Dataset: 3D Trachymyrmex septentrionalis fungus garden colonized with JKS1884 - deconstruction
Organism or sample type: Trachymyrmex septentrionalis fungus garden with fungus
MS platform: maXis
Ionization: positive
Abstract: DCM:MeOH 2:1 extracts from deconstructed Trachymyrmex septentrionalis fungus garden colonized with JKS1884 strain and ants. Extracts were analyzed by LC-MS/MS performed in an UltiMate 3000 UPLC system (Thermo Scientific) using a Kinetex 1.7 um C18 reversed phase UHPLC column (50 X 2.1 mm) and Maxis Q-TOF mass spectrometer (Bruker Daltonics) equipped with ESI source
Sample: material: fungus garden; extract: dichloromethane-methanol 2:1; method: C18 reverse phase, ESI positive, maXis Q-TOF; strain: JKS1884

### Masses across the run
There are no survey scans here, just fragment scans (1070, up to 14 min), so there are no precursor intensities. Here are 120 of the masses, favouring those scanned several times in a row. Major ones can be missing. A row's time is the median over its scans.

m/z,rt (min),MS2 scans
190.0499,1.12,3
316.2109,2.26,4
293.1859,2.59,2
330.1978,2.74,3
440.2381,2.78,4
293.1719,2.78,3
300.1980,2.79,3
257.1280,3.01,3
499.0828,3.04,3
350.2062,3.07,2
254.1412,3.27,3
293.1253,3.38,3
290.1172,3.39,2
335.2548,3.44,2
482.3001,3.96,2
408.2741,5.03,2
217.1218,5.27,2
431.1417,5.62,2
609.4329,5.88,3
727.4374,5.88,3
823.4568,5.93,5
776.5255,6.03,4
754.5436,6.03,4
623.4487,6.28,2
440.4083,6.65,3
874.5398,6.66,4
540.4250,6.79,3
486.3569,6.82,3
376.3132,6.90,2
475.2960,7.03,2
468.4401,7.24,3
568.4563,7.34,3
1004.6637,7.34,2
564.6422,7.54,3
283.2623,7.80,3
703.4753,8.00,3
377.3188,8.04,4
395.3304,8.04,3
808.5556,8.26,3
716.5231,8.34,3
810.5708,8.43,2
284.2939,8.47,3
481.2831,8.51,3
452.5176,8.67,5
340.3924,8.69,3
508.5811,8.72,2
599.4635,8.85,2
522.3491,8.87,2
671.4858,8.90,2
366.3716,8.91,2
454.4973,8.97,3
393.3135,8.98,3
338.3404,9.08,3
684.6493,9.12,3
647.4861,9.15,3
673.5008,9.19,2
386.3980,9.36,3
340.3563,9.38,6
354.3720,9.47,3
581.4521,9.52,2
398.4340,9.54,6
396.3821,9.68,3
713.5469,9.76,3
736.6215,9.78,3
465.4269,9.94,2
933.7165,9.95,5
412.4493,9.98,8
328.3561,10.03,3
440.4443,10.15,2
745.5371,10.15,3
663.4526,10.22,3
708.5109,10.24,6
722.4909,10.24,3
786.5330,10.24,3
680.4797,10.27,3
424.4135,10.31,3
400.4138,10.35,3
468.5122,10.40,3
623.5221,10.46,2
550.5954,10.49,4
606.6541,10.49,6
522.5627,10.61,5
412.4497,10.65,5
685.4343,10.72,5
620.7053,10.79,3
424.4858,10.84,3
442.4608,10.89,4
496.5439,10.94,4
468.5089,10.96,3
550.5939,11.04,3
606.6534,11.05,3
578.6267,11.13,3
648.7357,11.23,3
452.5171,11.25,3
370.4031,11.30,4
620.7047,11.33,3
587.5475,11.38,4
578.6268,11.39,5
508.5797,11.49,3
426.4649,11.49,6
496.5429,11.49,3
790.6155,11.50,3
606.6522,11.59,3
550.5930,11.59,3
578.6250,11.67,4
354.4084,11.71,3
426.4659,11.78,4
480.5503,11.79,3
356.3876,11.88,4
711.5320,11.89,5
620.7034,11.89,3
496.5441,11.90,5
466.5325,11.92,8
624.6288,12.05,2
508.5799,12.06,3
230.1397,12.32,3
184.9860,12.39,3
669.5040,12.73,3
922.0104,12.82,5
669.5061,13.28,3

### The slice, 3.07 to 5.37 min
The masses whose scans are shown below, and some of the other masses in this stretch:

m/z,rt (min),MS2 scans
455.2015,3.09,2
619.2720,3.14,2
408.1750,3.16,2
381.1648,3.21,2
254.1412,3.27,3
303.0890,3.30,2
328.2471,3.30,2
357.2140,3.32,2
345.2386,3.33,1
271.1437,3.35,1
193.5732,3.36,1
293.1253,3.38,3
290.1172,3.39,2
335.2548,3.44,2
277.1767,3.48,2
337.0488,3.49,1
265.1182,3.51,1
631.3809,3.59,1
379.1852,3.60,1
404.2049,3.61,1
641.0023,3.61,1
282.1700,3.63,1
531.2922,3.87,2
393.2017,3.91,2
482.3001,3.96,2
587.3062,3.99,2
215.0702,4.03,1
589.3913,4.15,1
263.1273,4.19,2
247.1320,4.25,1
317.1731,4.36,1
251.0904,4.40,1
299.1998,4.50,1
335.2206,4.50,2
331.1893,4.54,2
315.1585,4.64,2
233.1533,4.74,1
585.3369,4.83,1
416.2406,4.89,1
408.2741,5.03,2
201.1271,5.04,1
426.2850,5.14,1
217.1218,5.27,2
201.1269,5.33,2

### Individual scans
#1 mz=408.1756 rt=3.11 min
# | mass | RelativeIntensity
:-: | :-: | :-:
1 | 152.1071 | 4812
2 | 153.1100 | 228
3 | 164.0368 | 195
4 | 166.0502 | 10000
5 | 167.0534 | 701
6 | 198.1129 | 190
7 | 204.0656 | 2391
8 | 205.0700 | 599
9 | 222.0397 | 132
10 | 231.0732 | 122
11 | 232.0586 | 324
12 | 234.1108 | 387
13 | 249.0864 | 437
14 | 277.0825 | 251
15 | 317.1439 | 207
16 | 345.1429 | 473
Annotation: Tentative composition C19H26N3O7+.
Assigned peaks: m/z 152.1071 C9H14NO+ | m/z 166.0502 C8H8NO3+ | m/z 204.0656 C11H10NO3+ | m/z 249.0864 C12H13N2O4+ (C7H13NO3 lost) | m/z 345.1429 C18H21N2O5+ (CH5NO2 lost)

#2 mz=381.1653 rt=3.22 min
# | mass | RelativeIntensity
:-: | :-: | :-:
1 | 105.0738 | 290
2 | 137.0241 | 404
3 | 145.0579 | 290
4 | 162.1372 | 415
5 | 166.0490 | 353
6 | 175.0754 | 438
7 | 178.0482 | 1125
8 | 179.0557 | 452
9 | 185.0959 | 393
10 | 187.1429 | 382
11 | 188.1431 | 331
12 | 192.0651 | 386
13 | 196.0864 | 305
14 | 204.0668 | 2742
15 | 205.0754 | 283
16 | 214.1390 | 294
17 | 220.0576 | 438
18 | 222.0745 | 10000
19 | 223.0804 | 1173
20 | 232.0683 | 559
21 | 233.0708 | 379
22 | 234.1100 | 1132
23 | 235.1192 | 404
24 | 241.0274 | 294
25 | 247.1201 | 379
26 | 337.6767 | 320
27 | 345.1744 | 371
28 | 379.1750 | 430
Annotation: Tentative composition C18H25N2O7+. A better scan would help confirm this.
Assigned peaks: m/z 137.0241 C7H5O3+ | m/z 175.0754 C11H11O2+ | m/z 179.0557 C6H11O6+

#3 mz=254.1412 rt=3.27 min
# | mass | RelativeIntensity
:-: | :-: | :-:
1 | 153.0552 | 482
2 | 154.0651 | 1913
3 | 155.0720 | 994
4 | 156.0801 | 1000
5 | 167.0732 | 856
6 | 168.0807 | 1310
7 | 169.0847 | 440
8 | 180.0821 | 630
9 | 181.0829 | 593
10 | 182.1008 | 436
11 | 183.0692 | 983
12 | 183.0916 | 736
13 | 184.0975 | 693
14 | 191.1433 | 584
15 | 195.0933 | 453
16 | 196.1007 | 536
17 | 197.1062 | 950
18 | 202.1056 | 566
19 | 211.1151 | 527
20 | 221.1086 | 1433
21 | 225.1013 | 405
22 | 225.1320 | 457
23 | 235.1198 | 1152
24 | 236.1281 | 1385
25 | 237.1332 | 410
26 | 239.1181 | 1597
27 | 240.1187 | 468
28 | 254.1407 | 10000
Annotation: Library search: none. No formula scored well. Low-mass fragments fit 153.0552 C8H9O3+.

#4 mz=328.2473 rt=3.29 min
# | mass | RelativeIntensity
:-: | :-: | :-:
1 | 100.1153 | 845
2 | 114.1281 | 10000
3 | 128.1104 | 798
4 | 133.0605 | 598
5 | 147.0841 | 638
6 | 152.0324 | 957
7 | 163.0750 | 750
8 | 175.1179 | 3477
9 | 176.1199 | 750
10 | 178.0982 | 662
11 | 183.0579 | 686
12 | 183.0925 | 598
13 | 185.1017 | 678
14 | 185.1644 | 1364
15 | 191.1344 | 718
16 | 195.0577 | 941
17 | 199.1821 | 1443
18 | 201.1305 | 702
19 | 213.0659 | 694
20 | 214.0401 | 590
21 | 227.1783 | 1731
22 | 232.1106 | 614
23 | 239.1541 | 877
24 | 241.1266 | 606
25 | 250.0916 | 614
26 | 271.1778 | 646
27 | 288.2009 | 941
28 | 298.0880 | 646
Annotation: Tentative composition C18H34NO4+.
Assigned peaks: m/z 114.1281 C7H16N+ | m/z 163.0750 C10H11O2+ | m/z 227.1783 C17H23+

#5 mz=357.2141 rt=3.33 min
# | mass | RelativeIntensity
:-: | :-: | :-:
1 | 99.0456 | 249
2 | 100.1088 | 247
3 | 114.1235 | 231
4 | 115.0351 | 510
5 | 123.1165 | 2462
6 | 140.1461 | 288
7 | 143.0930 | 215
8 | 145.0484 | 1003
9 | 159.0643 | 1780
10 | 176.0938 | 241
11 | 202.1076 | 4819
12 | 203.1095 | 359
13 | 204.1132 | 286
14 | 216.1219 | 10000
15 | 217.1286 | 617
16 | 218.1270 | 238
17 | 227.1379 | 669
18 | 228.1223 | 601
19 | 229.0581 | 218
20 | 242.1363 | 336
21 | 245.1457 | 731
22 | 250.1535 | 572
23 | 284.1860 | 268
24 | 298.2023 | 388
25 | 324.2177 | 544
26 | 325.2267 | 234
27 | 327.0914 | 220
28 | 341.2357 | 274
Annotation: Reads as magnesium adduct ion (MgC17H34N2O2Cl+).

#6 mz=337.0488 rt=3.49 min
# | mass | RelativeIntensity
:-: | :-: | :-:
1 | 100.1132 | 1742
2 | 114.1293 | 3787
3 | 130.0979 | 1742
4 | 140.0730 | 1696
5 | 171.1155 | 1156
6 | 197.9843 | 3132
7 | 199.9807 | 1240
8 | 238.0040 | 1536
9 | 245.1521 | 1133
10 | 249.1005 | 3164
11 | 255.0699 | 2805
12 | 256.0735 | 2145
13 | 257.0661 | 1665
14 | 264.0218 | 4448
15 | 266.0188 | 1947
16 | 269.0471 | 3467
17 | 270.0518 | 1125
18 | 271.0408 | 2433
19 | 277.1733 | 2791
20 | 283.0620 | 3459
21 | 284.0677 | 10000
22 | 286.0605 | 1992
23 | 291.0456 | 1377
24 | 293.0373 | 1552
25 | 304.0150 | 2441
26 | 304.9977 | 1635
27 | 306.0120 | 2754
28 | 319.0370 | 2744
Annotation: The ion is C16H15Cl2N2O2+. A better scan would help confirm this.

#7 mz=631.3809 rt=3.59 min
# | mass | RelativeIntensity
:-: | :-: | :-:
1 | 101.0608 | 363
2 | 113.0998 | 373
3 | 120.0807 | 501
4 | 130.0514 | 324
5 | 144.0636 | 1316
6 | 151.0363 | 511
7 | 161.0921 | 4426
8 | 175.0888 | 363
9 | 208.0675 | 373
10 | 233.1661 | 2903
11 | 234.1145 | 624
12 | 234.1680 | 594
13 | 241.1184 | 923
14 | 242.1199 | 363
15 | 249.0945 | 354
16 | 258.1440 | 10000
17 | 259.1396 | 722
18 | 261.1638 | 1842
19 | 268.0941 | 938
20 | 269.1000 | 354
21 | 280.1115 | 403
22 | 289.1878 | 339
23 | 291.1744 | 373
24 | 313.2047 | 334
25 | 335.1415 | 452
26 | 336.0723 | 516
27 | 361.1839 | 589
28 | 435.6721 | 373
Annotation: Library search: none. No formula scored well. Low-mass fragments fit 161.0921 C6H13N2O3+, 120.0807 C8H10N+.

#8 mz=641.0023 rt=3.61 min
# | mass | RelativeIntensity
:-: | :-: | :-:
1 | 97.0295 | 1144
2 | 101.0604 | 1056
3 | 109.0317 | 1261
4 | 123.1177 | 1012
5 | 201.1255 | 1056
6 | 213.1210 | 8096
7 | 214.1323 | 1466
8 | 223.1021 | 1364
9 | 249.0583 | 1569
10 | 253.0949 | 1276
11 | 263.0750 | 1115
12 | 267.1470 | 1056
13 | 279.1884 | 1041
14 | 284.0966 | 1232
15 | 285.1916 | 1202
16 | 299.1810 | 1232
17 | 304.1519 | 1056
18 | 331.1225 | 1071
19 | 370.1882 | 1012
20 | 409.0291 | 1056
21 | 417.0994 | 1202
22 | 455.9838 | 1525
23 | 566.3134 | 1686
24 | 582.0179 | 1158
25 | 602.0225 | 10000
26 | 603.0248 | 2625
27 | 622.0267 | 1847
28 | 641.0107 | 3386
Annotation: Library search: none. No formula scored well. Low-mass fragments fit 123.1177 C9H15+, 101.0604 C5H9O2+.

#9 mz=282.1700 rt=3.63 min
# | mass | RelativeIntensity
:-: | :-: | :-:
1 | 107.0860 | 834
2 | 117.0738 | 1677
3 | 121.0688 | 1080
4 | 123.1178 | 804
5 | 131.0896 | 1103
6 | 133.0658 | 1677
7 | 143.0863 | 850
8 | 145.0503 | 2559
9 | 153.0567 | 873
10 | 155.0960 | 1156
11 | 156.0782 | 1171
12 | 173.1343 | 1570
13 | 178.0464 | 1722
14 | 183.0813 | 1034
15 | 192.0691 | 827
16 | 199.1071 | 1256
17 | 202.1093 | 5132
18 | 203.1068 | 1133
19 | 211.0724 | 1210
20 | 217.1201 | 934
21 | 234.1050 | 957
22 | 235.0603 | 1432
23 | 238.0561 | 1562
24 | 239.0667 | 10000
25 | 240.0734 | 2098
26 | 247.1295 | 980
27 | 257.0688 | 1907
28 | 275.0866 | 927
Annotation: Tentative composition C15H24NO4+. Some main peaks are unassigned, so the spectrum may be mixed.

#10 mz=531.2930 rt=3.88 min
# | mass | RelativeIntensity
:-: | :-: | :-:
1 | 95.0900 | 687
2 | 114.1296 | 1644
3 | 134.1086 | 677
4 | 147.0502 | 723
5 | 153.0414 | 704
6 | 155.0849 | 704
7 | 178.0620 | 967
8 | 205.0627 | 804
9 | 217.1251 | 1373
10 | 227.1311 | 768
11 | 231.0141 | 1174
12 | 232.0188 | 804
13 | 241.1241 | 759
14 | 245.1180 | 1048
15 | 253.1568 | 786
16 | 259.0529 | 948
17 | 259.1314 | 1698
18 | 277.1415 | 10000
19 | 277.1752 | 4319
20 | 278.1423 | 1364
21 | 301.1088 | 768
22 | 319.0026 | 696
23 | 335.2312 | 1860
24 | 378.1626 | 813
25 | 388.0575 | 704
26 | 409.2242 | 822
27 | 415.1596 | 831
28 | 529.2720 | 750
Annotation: The ion is C28H44NaO8+. A better scan would help confirm this.
Assigned peaks: m/z 155.0849 C12H11+ | m/z 231.0141 C8H7O8+ | m/z 245.1180 C15H17O3+ | m/z 253.1568 C16H22NaO+ | m/z 277.1415 C14H22NaO4+ | m/z 409.2242 C22H33O7+ (C6H11NaO lost)

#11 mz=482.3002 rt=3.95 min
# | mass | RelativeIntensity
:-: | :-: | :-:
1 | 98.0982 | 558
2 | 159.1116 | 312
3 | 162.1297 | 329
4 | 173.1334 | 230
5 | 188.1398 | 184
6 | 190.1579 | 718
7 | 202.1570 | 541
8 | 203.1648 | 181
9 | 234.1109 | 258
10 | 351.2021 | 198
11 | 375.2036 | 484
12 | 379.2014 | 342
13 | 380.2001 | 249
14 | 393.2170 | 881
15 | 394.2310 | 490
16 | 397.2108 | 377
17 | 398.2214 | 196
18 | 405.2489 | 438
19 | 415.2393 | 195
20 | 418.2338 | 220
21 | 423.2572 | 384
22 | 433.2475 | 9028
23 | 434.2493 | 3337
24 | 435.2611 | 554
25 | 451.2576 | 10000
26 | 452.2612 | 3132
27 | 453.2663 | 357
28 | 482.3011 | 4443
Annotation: Tentative composition C28H40N3O4+.
Chance of each structure for C28H39N3O4 [M+H]+: Citrinadin B, CNC12CN3C(C)CCCC3CC1(O)C(C)(C)C1(C2)C(=O)Nc2c(C(=O)C3OC3(C)C)cccc21 34% | other 66%
Assigned peaks: m/z 393.2170 C24H29N2O3+ (C4H11NO lost) | m/z 433.2475 C27H33N2O3+ | m/z 451.2576 C27H35N2O4+ (CH5N lost) | m/z 482.3011 precursor

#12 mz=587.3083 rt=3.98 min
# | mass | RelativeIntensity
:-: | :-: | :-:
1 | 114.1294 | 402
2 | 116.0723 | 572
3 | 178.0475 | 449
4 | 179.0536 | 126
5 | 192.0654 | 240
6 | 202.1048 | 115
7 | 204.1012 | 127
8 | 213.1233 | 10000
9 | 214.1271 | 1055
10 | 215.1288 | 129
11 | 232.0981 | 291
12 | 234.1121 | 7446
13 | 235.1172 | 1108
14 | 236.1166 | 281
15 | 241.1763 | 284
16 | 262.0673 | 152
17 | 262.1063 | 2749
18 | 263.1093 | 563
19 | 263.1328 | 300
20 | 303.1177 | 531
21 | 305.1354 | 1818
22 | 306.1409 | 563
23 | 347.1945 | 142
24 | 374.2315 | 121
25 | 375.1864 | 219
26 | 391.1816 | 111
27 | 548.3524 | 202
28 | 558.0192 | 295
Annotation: Tentative composition C30H43N4O8+. This ion alone may not settle the call.
Assigned peaks: m/z 213.1233 C10H17N2O3+ | m/z 234.1121 C13H16NO3+ | m/z 305.1354 C12H21N2O7+

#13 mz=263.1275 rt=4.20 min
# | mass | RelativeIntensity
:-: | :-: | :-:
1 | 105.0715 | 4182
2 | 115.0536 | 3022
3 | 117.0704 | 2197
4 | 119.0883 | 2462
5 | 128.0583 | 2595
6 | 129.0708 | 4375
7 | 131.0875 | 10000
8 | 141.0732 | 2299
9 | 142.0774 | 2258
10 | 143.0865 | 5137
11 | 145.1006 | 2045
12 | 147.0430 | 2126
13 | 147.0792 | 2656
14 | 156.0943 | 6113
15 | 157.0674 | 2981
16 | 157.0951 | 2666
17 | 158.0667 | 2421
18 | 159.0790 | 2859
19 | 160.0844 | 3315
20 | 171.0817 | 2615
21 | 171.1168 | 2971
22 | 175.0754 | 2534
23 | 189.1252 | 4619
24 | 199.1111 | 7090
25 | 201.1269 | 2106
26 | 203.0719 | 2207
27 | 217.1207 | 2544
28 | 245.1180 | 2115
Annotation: The ion is C15H19O4+. A better scan would help confirm this.

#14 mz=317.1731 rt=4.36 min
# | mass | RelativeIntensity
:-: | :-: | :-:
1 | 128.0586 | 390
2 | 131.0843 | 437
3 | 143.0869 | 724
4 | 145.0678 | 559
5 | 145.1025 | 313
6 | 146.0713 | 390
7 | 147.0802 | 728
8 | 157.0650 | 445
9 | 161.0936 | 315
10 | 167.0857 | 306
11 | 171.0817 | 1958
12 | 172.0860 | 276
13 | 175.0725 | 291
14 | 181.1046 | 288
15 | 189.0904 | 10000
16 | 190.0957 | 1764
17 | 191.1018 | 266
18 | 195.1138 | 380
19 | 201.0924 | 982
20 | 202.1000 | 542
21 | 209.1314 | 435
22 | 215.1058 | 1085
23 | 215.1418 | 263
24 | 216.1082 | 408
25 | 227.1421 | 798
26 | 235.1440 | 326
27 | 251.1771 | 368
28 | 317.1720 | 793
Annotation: The ion is C19H25O4+. A better scan would help confirm this.
Assigned peaks: m/z 147.0802 C10H11O+ (C9H14O3 lost) | m/z 157.0650 C11H9O+ (C8H16O3 lost) | m/z 189.0904 C12H13O2+ (C7H12O2 lost) | m/z 209.1314 C16H17+ (C3H8O4 lost) | m/z 215.1058 C14H15O2+ (C5H10O2 lost) | m/z 227.1421 C16H19O+ (C3H6O3 lost) | m/z 317.1720 precursor

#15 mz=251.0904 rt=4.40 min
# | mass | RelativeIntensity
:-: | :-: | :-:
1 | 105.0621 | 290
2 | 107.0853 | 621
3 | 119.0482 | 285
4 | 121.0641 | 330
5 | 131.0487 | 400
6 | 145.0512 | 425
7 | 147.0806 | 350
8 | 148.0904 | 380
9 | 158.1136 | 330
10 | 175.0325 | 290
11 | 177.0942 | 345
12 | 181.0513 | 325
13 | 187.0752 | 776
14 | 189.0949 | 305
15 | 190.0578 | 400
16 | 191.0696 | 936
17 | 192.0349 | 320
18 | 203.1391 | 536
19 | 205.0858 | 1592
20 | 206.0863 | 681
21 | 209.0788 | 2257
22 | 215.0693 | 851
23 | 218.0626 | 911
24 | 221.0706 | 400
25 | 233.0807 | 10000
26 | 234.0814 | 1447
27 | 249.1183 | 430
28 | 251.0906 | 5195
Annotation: Likely formula C13H14O5 ([M+H]+, ion C13H15O5+). A better scan would help confirm this.
Chance of each structure for C13H14O5 [M+H]+: Citrinin, CC1=c2c(C)c(O)c(C(=O)O)c(O)c2=COC1C 47% | CC1=C2C(=COC(C)C2C)C(=O)C(=C(O)O)C1=O 7% | other 46%
Assigned peaks: m/z 107.0853 C8H11+ (C5H4O5 lost) | m/z 131.0487 C9H7O+ (C4H8O4 lost) | m/z 187.0752 C12H11O2+ (CH2O2 + H2O lost) | m/z 191.0696 C11H11O3+ (C2H4O2 lost) | m/z 205.0858 C12H13O3+ (CH2O2 lost) | m/z 215.0693 C13H11O3+ (2 H2O lost) | m/z 233.0807 C13H13O4+ (H2O lost) | m/z 251.0906 precursor

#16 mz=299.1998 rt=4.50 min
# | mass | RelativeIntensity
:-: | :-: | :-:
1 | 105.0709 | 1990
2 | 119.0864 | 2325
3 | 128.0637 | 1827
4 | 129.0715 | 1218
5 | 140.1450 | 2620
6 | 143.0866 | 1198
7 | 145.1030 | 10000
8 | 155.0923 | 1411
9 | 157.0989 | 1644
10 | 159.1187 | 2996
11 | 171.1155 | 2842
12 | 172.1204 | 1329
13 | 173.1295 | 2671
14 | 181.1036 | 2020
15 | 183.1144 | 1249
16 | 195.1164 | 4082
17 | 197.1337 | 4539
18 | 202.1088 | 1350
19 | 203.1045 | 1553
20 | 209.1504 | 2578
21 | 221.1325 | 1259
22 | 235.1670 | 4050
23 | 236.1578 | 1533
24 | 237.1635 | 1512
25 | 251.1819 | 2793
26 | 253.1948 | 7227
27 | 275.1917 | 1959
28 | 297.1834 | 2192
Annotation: The ion is C20H27O2+.

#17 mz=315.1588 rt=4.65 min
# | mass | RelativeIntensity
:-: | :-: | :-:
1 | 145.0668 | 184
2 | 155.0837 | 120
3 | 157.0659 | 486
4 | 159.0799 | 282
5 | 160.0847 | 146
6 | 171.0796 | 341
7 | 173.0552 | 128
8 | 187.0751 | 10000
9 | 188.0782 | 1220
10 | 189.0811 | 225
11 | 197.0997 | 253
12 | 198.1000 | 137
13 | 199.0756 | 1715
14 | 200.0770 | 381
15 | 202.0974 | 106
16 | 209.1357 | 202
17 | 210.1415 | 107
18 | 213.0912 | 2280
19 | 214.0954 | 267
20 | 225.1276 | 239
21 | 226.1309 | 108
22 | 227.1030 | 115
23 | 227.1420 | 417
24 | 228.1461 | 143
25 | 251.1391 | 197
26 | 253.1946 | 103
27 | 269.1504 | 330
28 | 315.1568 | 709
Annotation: Tentatively CC(=O)c1ccc2c(c1)C(=O)CC1C(C)(C(=O)O)CCCC21C (C19H22O4, [M+H]+). Class: Prenol lipids.
Chance of each structure for C19H22O4 [M+H]+: CC(=O)c1ccc2c(c1)C(=O)CC1C(C)(C(=O)O)CCCC21C 60% | other 40%
Assigned peaks: m/z 187.0751 C12H11O2+ (C7H12O2 lost) | m/z 199.0756 C13H11O2+ (C6H12O2 lost) | m/z 213.0912 C14H13O2+ (C5H10O2 lost) | m/z 227.1420 C16H19O+ (C3H4O3 lost) | m/z 315.1568 precursor

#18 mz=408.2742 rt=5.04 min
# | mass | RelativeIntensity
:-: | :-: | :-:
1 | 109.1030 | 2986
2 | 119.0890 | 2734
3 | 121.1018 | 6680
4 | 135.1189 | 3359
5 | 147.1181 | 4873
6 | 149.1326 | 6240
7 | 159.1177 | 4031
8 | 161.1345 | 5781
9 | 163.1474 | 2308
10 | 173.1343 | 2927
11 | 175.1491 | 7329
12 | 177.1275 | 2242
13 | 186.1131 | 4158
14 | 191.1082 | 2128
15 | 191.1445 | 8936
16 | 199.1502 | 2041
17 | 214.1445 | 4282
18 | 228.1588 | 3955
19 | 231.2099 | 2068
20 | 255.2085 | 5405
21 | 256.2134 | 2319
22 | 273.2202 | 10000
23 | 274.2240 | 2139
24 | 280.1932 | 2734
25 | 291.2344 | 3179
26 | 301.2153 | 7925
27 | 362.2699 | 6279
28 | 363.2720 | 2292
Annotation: Likely formula C23H37NO5 ([M+H]+, ion C23H38NO5+).

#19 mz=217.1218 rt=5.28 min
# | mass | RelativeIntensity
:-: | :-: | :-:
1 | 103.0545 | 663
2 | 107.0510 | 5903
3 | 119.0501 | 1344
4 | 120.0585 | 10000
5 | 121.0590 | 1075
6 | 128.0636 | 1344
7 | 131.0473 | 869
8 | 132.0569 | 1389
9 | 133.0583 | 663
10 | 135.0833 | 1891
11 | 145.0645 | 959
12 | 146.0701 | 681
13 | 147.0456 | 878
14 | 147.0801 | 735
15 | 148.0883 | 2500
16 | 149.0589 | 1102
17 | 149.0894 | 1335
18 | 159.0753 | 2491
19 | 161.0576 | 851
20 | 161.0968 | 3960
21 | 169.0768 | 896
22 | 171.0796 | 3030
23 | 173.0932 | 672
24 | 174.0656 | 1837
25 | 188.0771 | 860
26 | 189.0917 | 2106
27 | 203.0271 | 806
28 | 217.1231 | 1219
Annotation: Tentative composition C14H17O2+. Some main peaks are unassigned, so the spectrum may be mixed.

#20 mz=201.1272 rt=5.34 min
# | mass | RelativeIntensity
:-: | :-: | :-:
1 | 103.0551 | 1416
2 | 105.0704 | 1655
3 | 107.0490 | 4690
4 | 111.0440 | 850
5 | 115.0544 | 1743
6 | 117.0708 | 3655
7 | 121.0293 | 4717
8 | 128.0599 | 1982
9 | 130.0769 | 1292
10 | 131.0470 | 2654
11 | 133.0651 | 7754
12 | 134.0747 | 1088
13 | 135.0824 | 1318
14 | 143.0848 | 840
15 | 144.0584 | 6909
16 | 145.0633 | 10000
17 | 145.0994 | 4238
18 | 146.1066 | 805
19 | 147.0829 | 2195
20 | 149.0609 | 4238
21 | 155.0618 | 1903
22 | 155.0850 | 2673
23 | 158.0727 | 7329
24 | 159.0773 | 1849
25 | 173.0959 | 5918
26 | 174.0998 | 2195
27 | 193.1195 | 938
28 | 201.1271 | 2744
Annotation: The ion is C14H17O+.

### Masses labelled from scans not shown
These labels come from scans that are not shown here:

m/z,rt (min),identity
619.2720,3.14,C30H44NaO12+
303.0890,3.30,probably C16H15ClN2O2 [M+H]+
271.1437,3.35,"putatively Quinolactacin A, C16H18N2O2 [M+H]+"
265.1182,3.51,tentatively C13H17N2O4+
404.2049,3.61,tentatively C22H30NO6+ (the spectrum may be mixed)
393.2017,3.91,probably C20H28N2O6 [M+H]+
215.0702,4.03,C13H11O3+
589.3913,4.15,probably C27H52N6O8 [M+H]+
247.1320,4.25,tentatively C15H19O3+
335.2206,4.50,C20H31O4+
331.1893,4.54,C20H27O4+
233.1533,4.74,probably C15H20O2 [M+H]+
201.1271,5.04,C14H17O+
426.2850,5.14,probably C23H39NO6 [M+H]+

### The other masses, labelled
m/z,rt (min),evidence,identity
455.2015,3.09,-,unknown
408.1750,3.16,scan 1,tentatively C19H26N3O7+
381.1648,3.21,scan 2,tentatively C18H25N2O7+
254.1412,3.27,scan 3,unknown
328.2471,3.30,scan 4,tentatively C18H34NO4+
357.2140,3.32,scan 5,probably a magnesium adduct ion
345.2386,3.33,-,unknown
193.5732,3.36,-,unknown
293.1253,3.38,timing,probably [M+Na]+ of the molecule that gives 271.1437 (putatively Quinolactacin A)
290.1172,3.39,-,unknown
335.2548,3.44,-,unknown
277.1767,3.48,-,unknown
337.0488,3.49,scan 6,probably C16H15Cl2N2O2+
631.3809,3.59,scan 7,unknown
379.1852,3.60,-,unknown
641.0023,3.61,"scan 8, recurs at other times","unknown (perhaps background, or a peak's tail)"
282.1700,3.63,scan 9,tentatively C15H24NO4+ (the spectrum may be mixed)
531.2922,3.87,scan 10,probably C28H44NaO8+
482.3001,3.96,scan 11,tentatively C28H40N3O4+
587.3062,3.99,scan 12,tentatively C30H43N4O8+
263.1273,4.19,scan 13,probably C15H19O4+
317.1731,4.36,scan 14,probably C19H25O4+
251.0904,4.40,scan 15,probably C13H14O5 [M+H]+
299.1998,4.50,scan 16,probably C20H27O2+
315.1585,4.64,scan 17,"tentatively CC(=O)c1ccc2c(c1)C(=O)CC1C(C)(C(=O)O)CCCC21C, C19H22O4 [M+H]+"
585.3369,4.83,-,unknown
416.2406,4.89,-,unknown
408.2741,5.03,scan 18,probably C23H37NO5 [M+H]+
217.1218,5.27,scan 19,tentatively C14H17O2+ (the spectrum may be mixed)
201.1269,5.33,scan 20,probably C14H17O+

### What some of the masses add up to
- At 3.35 min, 2 masses probably come from one molecule, putatively Quinolactacin A (C16H18N2O2): 271.1437 [M+H]+ and 293.1253 [M+Na]+.